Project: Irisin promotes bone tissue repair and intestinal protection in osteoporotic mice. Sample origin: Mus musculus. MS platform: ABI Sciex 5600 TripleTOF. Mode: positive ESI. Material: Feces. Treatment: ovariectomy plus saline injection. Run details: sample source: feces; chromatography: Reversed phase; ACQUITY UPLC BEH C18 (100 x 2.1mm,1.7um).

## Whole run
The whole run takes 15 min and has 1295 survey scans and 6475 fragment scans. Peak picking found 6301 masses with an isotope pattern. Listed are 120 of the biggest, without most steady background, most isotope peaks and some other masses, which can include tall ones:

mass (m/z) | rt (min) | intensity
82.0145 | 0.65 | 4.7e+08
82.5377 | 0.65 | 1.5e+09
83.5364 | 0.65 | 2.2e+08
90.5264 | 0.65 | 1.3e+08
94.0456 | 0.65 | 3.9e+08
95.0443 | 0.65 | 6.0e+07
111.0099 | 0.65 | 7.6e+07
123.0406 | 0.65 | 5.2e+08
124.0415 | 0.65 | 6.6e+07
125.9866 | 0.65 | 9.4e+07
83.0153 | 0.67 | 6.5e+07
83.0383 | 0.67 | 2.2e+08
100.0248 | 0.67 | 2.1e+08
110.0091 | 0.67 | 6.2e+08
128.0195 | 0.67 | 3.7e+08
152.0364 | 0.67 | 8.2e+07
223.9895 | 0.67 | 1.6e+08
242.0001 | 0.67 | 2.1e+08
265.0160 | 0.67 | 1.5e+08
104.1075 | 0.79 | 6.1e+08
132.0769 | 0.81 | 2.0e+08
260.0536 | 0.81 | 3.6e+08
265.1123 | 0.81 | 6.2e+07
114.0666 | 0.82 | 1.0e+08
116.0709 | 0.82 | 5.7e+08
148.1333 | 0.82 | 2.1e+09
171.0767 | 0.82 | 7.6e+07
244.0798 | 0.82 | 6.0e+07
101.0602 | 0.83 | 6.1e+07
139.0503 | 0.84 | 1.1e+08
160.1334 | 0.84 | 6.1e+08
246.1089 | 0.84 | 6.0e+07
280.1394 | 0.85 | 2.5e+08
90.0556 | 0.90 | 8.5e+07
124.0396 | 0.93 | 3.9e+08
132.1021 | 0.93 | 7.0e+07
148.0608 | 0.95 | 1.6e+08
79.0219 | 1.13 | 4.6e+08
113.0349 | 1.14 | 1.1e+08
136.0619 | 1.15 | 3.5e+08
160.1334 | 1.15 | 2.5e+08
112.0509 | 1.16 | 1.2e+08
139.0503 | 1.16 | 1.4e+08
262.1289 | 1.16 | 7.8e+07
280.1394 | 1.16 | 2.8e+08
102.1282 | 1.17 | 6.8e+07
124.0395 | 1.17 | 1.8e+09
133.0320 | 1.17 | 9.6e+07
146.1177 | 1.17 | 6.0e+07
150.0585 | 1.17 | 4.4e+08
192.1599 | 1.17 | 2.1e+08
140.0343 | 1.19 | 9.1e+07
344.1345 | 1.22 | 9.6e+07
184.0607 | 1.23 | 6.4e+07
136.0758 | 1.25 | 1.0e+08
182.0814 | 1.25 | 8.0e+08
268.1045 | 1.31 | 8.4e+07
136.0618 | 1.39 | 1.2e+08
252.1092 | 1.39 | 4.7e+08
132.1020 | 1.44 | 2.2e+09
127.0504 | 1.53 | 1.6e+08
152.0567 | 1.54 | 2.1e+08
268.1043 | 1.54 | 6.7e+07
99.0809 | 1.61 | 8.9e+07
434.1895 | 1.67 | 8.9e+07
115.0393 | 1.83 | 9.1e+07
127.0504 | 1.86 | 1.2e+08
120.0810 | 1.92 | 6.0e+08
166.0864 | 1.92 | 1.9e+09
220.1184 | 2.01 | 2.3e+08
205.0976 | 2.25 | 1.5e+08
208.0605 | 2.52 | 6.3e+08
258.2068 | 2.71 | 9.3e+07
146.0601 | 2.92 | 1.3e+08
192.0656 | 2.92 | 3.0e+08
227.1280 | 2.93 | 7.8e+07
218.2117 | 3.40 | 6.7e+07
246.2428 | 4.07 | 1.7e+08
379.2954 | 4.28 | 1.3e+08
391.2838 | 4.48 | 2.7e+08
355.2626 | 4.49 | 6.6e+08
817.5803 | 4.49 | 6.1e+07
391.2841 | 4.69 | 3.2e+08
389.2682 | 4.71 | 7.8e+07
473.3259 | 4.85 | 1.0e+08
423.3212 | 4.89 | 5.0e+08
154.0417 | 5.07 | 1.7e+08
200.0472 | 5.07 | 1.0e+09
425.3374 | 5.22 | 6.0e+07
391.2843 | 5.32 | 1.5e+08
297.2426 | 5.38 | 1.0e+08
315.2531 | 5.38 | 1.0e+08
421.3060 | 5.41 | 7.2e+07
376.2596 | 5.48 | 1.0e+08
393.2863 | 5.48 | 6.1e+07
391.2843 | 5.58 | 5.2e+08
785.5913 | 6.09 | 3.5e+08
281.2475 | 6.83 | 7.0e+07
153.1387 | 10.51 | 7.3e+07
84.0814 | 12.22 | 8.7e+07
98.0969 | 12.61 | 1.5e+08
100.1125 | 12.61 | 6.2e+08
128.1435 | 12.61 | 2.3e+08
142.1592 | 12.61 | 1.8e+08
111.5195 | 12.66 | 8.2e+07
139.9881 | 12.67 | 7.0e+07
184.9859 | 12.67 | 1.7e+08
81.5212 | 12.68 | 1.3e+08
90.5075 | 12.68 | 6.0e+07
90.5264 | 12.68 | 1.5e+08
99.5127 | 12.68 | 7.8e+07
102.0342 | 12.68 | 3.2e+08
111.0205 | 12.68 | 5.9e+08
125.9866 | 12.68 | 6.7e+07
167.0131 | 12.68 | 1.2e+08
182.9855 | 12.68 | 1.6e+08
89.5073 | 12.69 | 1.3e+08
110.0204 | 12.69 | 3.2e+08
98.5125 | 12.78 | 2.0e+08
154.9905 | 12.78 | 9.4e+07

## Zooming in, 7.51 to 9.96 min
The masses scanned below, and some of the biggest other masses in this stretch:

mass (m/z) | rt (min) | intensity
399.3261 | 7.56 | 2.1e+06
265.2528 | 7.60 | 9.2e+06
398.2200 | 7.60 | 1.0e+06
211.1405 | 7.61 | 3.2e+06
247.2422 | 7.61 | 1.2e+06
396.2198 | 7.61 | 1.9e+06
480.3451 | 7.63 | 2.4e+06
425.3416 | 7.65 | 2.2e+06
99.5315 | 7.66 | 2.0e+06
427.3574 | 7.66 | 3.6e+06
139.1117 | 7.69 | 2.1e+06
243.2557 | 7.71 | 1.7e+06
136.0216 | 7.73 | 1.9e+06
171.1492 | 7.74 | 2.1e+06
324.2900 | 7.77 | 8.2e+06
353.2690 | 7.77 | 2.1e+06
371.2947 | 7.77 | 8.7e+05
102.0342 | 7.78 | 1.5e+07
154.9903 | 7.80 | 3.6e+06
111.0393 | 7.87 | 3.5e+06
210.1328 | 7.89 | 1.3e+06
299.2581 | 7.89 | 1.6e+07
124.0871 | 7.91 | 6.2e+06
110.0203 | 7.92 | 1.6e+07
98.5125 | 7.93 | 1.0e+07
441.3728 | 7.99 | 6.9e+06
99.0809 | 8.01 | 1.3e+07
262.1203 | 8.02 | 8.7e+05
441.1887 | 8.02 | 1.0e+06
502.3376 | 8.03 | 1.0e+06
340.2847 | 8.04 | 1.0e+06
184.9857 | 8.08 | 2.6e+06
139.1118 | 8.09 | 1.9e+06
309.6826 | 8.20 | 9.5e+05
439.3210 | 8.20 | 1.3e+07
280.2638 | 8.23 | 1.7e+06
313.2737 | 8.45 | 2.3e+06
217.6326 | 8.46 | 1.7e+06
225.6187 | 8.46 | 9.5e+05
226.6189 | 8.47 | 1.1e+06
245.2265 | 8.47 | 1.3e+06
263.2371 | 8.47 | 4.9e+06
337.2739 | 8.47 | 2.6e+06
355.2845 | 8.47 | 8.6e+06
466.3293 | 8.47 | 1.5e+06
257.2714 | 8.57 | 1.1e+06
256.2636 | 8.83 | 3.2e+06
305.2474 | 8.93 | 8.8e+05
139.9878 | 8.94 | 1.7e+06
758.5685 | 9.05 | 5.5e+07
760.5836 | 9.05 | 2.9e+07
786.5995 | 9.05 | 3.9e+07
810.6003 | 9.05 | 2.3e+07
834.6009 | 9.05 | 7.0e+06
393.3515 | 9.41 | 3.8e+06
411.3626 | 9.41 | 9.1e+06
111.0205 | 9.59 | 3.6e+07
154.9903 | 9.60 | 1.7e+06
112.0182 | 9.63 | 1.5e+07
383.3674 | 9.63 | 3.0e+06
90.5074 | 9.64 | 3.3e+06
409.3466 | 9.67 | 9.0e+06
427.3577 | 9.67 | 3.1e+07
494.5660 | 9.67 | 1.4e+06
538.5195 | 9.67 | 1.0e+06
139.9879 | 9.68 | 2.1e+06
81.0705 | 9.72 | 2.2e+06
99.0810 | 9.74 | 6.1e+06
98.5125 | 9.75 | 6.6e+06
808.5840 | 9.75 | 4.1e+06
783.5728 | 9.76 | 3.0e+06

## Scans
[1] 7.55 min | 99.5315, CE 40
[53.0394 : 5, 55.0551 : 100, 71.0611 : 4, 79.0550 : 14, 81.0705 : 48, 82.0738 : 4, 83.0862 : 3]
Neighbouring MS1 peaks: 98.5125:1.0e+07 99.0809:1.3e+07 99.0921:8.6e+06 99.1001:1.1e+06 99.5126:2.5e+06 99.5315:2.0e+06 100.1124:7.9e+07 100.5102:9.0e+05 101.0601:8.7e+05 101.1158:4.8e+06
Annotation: No formula scored well. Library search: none. The spectrum may be mixed.

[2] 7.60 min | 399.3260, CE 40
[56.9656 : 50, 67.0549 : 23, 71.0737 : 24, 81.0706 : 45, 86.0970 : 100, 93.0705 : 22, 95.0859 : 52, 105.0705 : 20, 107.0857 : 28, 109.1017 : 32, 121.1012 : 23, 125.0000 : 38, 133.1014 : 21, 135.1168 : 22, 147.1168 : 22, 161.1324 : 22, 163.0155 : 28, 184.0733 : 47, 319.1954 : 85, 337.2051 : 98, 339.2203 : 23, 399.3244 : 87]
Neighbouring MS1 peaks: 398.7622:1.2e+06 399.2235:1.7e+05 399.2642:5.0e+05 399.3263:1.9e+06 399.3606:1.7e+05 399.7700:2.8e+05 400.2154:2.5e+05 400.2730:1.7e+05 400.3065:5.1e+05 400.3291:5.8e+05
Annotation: Small ions: 161.1324 C12H17+, 147.1168 C11H15+, 135.1168 C10H15+, 133.1014 C10H13+, 121.1012 C9H13+, 109.1017 C8H13+, 107.0857 C8H11+, 105.0705 C8H9+, 95.0859 C7H11+, 93.0705 C7H9+, 86.0970 C5H12N+, 81.0706 C6H9+, 67.0549 C5H7+. No formula scored well. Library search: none. The spectrum may be mixed.

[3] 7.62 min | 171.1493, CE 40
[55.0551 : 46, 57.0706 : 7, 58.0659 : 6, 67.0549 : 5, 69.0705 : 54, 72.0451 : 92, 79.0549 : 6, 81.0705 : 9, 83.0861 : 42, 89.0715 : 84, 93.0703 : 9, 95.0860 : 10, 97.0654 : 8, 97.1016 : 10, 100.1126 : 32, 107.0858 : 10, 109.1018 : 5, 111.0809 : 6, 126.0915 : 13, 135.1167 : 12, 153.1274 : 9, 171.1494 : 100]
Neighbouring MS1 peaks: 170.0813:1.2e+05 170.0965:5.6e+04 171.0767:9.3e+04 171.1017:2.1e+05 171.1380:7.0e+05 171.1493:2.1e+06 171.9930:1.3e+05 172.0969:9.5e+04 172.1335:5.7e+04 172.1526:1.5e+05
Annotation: Tentatively 3-Cyclohexyl-1,1-dimethylurea, CN(C)C(=O)NC1CCCCC1 (C9H18N2O, [M+H]+). Confidence 0.58.
Ranked candidates for C9H18N2O [M+H]+: 3-Cyclohexyl-1,1-dimethylurea, CN(C)C(=O)NC1CCCCC1 58%; none of these 42%
Peak assignments: m/z 55.0551 C4H7+; m/z 57.0706 C4H9+; m/z 58.0659 C3H8N+; m/z 67.0549 C5H7+; m/z 69.0705 C5H9+; m/z 72.0451 C3H6NO+; m/z 79.0549 C6H7+; m/z 81.0705 C6H9+; m/z 83.0861 C6H11+; m/z 89.0715 C3H9N2O+; m/z 93.0703 C7H9+; m/z 95.0860 C7H11+; m/z 97.0654 C6H9O+; m/z 97.1016 C7H13+; m/z 100.1126 C6H14N+; m/z 107.0858 C8H11+; m/z 109.1018 C8H13+; m/z 111.0809 C7H11O+; m/z 126.0915 C7H12NO+; m/z 171.1494 C9H19N2O+ (precursor)

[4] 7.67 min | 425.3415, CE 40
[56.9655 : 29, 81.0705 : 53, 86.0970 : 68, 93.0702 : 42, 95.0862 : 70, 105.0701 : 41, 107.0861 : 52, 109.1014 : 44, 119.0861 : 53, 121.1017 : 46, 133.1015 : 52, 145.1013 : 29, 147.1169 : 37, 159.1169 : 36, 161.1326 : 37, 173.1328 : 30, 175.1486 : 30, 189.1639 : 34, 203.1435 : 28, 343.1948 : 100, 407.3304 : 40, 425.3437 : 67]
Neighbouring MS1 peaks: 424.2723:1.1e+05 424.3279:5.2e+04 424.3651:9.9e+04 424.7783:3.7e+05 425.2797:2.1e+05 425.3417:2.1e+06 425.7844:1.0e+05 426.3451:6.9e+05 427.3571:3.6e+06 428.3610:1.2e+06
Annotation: Small ions: 173.1328 C13H17+, 161.1326 C12H17+, 159.1169 C12H15+, 147.1169 C11H15+, 145.1013 C11H13+, 133.1015 C10H13+, 121.1017 C9H13+, 119.0861 C9H11+, 109.1014 C8H13+, 107.0861 C8H11+, 105.0701 C8H9+, 95.0862 C7H11+, 93.0702 C7H9+, 86.0970 C5H12N+, 81.0705 C6H9+. No formula scored well. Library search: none.

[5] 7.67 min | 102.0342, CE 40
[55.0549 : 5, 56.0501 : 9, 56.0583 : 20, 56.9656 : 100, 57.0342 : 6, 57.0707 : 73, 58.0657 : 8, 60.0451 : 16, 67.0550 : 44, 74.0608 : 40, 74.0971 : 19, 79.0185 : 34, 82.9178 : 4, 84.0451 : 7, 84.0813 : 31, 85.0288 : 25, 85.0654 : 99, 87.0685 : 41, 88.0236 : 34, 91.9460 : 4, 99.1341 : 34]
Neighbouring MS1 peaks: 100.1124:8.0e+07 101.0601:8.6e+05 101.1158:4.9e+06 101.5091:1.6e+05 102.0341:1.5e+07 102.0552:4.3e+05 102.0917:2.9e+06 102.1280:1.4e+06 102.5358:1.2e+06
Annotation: No formula scored well. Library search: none.

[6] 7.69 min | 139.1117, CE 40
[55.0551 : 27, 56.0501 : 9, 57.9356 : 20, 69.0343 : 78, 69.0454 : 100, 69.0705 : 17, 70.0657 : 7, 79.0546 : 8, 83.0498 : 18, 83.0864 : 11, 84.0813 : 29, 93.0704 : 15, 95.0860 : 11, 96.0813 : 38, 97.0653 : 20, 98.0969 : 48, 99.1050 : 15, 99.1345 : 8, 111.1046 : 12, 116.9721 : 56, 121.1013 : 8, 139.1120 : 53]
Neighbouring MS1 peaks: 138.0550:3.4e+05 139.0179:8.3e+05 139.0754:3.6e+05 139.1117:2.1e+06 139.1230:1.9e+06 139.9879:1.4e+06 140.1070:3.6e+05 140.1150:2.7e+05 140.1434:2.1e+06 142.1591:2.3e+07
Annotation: Small ions: 121.1013 C9H13+, 98.0969 C6H12N+, 97.0653 C6H9O+, 96.0813 C6H10N+, 95.0860 C7H11+, 93.0704 C7H9+, 84.0813 C5H10N+, 83.0864 C6H11+, 83.0498 C5H7O+, 79.0546 C6H7+, 70.0657 C4H8N+, 69.0705 C5H9+, 69.0454 C3H5N2+, 69.0343 C4H5O+, 55.0551 C4H7+. No formula scored well. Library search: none. The spectrum may be mixed.

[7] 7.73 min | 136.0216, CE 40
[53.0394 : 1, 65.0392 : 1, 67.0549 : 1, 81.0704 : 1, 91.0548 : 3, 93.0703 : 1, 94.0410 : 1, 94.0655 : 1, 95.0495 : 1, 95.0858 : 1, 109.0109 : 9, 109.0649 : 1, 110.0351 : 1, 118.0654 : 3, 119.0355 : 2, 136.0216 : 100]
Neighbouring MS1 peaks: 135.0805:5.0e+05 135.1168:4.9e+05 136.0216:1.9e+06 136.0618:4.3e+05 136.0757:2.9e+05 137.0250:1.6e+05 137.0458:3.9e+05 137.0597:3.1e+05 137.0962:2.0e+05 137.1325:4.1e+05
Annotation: The ion is C7H6NS+.

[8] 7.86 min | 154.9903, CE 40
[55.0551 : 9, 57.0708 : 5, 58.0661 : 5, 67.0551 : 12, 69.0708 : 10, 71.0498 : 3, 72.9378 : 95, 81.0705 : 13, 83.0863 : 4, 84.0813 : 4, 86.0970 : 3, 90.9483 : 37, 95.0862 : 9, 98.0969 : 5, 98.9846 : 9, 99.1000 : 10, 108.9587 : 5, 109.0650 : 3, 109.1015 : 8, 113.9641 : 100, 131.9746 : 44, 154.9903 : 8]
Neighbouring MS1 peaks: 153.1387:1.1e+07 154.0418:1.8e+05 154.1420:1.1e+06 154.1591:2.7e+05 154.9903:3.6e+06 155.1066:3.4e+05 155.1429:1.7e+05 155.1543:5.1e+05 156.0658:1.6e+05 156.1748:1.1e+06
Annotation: No formula scored well. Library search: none.

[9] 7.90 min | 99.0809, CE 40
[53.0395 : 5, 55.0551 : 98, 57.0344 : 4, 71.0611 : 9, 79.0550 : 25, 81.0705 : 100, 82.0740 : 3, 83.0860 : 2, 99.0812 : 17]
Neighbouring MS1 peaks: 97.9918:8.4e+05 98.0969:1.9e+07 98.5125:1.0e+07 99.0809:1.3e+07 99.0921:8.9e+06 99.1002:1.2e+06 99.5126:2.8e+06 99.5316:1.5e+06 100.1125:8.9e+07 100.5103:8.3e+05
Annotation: C6H11O+; most likely C6H10O as [M+H]+. No structure assigned. Confidence 0.73. The spectrum may be mixed.
Ranked candidates for C6H10O [M+H]+: Mesityl oxide, CC(=O)C=C(C)C 41%; 2-Methyl-2-pentenal, CCC=C(C)C=O 5%; 4-Methyl-2-pentenal, CC(C)C=CC=O 3%; none of these 51%
Peak assignments: m/z 53.0395 C4H5+; m/z 55.0551 C4H7+; m/z 57.0344 C3H5O+; m/z 81.0705 C6H9+; m/z 99.0812 C6H11O+ (precursor)

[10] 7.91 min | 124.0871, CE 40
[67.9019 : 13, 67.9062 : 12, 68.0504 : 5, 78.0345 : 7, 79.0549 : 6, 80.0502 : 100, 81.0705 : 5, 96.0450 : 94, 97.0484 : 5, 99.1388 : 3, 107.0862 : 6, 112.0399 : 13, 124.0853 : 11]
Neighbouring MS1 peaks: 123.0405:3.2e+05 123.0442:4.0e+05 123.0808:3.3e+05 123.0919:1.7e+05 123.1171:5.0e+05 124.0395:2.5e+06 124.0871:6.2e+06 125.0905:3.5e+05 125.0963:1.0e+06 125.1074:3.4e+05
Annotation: C6H10N3+; most likely C6H9N3 as [M+H]+. No structure assigned.

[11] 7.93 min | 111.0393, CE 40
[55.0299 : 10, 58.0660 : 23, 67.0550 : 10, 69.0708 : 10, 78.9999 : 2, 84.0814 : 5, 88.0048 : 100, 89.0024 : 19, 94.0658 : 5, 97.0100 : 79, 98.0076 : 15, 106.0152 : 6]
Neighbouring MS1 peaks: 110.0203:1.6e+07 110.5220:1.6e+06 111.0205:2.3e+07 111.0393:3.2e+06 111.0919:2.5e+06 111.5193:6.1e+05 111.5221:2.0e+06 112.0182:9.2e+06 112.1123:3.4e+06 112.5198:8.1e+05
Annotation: No formula scored well. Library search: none. The spectrum may be mixed.

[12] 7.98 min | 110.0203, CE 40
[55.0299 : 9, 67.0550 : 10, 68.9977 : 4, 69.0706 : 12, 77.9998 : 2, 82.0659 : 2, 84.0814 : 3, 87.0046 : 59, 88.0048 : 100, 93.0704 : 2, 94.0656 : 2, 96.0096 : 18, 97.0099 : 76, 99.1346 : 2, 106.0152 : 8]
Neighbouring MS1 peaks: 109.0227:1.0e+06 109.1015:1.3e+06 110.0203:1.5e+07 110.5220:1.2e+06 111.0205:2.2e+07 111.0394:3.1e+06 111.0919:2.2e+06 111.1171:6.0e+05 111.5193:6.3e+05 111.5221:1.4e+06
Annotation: No formula scored well. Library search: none.

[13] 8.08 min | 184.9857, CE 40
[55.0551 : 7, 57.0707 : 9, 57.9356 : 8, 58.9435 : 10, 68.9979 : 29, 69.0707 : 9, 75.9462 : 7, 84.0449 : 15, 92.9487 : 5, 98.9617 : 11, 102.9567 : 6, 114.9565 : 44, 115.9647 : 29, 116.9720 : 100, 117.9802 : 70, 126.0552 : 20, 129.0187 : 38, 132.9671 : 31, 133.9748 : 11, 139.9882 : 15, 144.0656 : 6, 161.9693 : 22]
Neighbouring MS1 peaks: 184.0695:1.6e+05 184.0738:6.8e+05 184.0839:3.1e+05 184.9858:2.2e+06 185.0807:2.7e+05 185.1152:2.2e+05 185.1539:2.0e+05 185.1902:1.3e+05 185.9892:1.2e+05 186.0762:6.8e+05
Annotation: Reads as inorganic or metal-containing ion. Confidence 0.80.

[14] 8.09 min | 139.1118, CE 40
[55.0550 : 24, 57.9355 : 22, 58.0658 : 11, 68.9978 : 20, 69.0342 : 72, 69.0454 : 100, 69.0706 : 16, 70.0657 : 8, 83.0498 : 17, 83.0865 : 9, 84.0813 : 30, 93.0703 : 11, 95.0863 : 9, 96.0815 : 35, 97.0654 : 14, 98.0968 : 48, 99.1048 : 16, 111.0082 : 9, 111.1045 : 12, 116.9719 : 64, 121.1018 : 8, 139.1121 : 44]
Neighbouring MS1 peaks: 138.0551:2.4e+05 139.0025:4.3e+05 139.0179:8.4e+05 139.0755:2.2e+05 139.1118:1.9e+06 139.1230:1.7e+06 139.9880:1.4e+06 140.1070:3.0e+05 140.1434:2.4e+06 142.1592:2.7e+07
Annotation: Small ions: 121.1018 C9H13+, 98.0968 C6H12N+, 97.0654 C6H9O+, 96.0815 C6H10N+, 95.0863 C7H11+, 93.0703 C7H9+, 84.0813 C5H10N+, 83.0865 C6H11+, 83.0498 C5H7O+, 70.0657 C4H8N+, 69.0706 C5H9+, 69.0454 C3H5N2+, 69.0342 C4H5O+, 55.0550 C4H7+. No formula scored well. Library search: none. The spectrum may be mixed.

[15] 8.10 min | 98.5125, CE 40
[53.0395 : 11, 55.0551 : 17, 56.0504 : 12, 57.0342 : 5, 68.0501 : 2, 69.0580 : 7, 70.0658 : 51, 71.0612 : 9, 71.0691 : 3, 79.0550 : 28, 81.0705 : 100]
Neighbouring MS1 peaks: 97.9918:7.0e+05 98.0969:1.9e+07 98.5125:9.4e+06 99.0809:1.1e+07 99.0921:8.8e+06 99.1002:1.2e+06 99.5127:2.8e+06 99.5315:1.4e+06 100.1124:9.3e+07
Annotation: No formula scored well. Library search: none. The spectrum may be mixed.

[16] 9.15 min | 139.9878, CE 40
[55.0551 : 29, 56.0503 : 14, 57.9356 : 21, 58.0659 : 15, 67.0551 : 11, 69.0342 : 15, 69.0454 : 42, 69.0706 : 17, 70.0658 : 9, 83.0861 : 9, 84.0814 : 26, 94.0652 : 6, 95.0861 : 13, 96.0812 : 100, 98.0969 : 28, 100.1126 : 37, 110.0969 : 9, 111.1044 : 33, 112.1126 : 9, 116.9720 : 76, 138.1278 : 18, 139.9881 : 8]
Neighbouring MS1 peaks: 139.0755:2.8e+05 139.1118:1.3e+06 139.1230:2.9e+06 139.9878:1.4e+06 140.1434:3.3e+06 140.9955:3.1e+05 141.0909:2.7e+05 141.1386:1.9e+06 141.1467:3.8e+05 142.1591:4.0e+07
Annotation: No formula scored well. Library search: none. The spectrum may be mixed.

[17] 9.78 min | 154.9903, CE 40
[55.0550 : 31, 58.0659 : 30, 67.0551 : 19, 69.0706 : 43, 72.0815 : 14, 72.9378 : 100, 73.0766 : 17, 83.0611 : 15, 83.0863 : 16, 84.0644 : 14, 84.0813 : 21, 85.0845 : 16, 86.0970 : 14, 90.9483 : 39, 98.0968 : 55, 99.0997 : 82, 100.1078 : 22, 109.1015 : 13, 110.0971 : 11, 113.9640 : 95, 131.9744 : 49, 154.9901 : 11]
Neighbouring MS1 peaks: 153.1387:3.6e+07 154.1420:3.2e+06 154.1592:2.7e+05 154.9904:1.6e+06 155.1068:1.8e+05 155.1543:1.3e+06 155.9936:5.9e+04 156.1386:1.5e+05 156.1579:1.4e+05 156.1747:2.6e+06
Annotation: Reads as inorganic or metal-containing ion. This scan alone may not settle the call. Confidence 0.78. The spectrum may be mixed.

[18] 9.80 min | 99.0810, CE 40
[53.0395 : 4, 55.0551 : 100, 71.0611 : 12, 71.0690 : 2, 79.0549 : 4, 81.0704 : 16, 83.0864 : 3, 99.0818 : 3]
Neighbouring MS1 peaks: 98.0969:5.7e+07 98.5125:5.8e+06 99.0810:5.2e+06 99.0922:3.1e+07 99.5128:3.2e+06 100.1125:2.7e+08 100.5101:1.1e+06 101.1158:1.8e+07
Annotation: C6H11O+; most likely C6H10O as [M+H]+. No structure assigned. Confidence 0.73. The spectrum may be mixed.
Ranked candidates for C6H10O [M+H]+: Mesityl oxide, CC(=O)C=C(C)C 41%; 2-Methyl-2-pentenal, CCC=C(C)C=O 5%; 4-Methyl-2-pentenal, CC(C)C=CC=O 3%; none of these 51%
Peak assignments: m/z 53.0395 C4H5+; m/z 55.0551 C4H7+; m/z 81.0704 C6H9+; m/z 99.0818 C6H11O+ (precursor)

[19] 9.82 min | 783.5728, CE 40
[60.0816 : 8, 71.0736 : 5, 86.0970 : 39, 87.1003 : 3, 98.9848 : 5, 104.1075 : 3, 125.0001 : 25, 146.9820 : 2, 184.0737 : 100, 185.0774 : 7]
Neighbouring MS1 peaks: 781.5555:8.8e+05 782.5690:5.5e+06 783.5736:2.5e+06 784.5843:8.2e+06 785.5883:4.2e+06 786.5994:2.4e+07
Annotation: Best ion formula, uncertain: C42H82NNaO8P+. What was isolated is the M+1 isotope of that ion. Confidence 0.80.

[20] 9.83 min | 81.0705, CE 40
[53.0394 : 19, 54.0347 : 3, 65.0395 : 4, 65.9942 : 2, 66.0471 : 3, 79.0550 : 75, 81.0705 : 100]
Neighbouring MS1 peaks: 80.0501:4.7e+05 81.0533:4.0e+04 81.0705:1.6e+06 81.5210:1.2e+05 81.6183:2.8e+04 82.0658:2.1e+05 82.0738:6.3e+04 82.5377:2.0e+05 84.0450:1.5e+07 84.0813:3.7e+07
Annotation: The ion is C6H9+.

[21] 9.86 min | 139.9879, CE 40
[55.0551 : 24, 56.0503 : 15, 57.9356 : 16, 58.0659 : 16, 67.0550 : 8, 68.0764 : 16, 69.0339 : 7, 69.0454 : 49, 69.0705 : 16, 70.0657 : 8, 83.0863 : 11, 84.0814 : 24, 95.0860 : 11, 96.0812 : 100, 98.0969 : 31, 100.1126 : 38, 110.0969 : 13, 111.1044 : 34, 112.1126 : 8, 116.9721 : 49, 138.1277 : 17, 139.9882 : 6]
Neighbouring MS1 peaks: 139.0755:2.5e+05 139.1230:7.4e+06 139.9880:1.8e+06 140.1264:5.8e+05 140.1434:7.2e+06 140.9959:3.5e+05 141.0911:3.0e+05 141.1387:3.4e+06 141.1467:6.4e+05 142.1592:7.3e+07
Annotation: No formula scored well. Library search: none. The spectrum may be mixed.

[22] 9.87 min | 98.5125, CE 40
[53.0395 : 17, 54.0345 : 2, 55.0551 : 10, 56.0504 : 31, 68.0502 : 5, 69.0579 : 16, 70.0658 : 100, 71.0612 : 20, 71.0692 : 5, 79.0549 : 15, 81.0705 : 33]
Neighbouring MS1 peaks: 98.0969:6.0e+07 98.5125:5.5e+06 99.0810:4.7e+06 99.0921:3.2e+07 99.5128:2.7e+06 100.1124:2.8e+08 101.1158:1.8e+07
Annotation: No formula scored well. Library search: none. The spectrum may be mixed.

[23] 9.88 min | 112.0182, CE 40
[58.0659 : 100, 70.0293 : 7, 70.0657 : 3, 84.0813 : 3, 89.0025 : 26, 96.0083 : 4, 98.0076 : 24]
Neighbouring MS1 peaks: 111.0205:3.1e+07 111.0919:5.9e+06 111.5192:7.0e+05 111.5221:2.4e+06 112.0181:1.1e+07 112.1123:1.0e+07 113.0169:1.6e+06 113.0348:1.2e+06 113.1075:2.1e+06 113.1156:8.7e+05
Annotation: No formula scored well. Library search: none. The spectrum may be mixed.

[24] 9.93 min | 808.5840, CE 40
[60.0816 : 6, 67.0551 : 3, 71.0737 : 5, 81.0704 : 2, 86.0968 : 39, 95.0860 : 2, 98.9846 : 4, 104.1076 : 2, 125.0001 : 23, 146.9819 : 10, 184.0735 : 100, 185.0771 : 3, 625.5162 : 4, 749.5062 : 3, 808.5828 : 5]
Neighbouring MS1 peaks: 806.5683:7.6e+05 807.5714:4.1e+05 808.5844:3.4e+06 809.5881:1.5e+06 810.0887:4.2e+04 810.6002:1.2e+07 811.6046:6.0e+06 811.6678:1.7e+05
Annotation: Best ion formula, uncertain: C44H84NNaO8P+. Confidence 0.52.
Peak assignments: m/z 60.0816 C3H10N+; m/z 86.0968 C5H12N+; m/z 146.9819 C2H5NaO4P+; m/z 808.5828 C44H84NNaO8P+ (precursor)

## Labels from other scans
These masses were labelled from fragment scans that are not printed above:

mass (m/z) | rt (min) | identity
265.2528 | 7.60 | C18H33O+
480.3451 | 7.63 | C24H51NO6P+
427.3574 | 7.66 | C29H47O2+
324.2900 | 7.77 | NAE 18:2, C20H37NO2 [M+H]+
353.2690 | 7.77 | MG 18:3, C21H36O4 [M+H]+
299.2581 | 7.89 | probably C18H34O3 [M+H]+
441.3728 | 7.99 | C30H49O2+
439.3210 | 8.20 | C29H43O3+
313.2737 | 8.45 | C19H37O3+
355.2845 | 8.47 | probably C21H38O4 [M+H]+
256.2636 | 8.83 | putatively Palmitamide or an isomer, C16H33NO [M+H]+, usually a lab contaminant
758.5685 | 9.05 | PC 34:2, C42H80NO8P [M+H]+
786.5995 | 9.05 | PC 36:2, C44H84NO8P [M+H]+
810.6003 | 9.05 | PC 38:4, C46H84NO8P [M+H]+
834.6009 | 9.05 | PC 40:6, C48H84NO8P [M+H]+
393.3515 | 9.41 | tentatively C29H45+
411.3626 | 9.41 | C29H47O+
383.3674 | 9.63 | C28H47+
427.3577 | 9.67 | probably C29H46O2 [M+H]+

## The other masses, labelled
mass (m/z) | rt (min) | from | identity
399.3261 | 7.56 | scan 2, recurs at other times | no label (perhaps background, or a peak's tail)
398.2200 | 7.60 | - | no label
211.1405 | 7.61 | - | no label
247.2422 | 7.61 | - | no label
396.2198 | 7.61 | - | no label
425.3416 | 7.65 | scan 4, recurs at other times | no label (perhaps background, or a peak's tail)
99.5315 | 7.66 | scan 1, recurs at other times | no label (perhaps background, or a peak's tail)
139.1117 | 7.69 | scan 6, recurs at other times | no label (perhaps background, or a peak's tail)
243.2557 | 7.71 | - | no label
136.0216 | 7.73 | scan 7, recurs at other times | probably C7H6NS+ (perhaps background, or a peak's tail)
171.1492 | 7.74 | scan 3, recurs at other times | tentatively 3-Cyclohexyl-1,1-dimethylurea, C9H18N2O [M+H]+ (perhaps background, or a peak's tail)
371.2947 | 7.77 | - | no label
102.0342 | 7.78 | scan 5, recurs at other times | no label (perhaps background, or a peak's tail)
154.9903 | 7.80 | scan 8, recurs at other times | no label (perhaps background, or a peak's tail)
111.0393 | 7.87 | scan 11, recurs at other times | no label (perhaps background, or a peak's tail)
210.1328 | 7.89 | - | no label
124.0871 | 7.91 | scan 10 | probably C6H9N3 [M+H]+
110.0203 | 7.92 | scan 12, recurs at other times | no label (perhaps background, or a peak's tail)
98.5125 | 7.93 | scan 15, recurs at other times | no label (perhaps background, or a peak's tail)
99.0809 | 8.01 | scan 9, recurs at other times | probably C6H10O [M+H]+ (the spectrum may be mixed) (perhaps background, or a peak's tail)
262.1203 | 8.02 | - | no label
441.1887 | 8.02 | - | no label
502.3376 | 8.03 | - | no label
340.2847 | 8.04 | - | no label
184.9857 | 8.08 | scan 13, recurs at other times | probably an inorganic or metal-containing ion (perhaps background, or a peak's tail)
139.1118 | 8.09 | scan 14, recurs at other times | no label (perhaps background, or a peak's tail)
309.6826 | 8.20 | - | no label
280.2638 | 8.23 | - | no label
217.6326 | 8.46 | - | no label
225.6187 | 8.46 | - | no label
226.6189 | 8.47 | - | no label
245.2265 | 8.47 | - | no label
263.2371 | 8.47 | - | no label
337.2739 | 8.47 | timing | probably [M+H-H2O]+ of the molecule that gives 355.2845 (C21H38O4)
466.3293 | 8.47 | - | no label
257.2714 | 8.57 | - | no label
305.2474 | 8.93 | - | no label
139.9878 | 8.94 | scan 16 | no label
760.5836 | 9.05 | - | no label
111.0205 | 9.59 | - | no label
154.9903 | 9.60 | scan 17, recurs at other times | probably an inorganic or metal-containing ion (perhaps background, or a peak's tail)
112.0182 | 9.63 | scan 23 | no label
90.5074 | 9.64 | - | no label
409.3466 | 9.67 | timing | probably [M+H-H2O]+ of the molecule that gives 427.3577 (C29H46O2)
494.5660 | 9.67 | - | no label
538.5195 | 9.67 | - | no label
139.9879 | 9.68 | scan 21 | no label
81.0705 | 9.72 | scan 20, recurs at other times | probably C6H9+ (perhaps background, or a peak's tail)
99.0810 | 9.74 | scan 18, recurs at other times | probably C6H10O [M+H]+ (the spectrum may be mixed) (perhaps background, or a peak's tail)
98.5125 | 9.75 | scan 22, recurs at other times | no label (perhaps background, or a peak's tail)
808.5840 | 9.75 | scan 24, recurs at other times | tentatively C44H84NNaO8P+ (perhaps background, or a peak's tail)
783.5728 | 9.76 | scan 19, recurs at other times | perhaps an isotope peak of C42H82NNaO8P+ (perhaps background, or a peak's tail)

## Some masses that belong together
- At 8.47 min, 2 masses probably come from one molecule, C21H38O4: 355.2845 [M+H]+ and 337.2739 [M+H-H2O]+.
- At 9.67 min, 2 masses probably come from one molecule, C29H46O2: 427.3577 [M+H]+ and 409.3466 [M+H-H2O]+.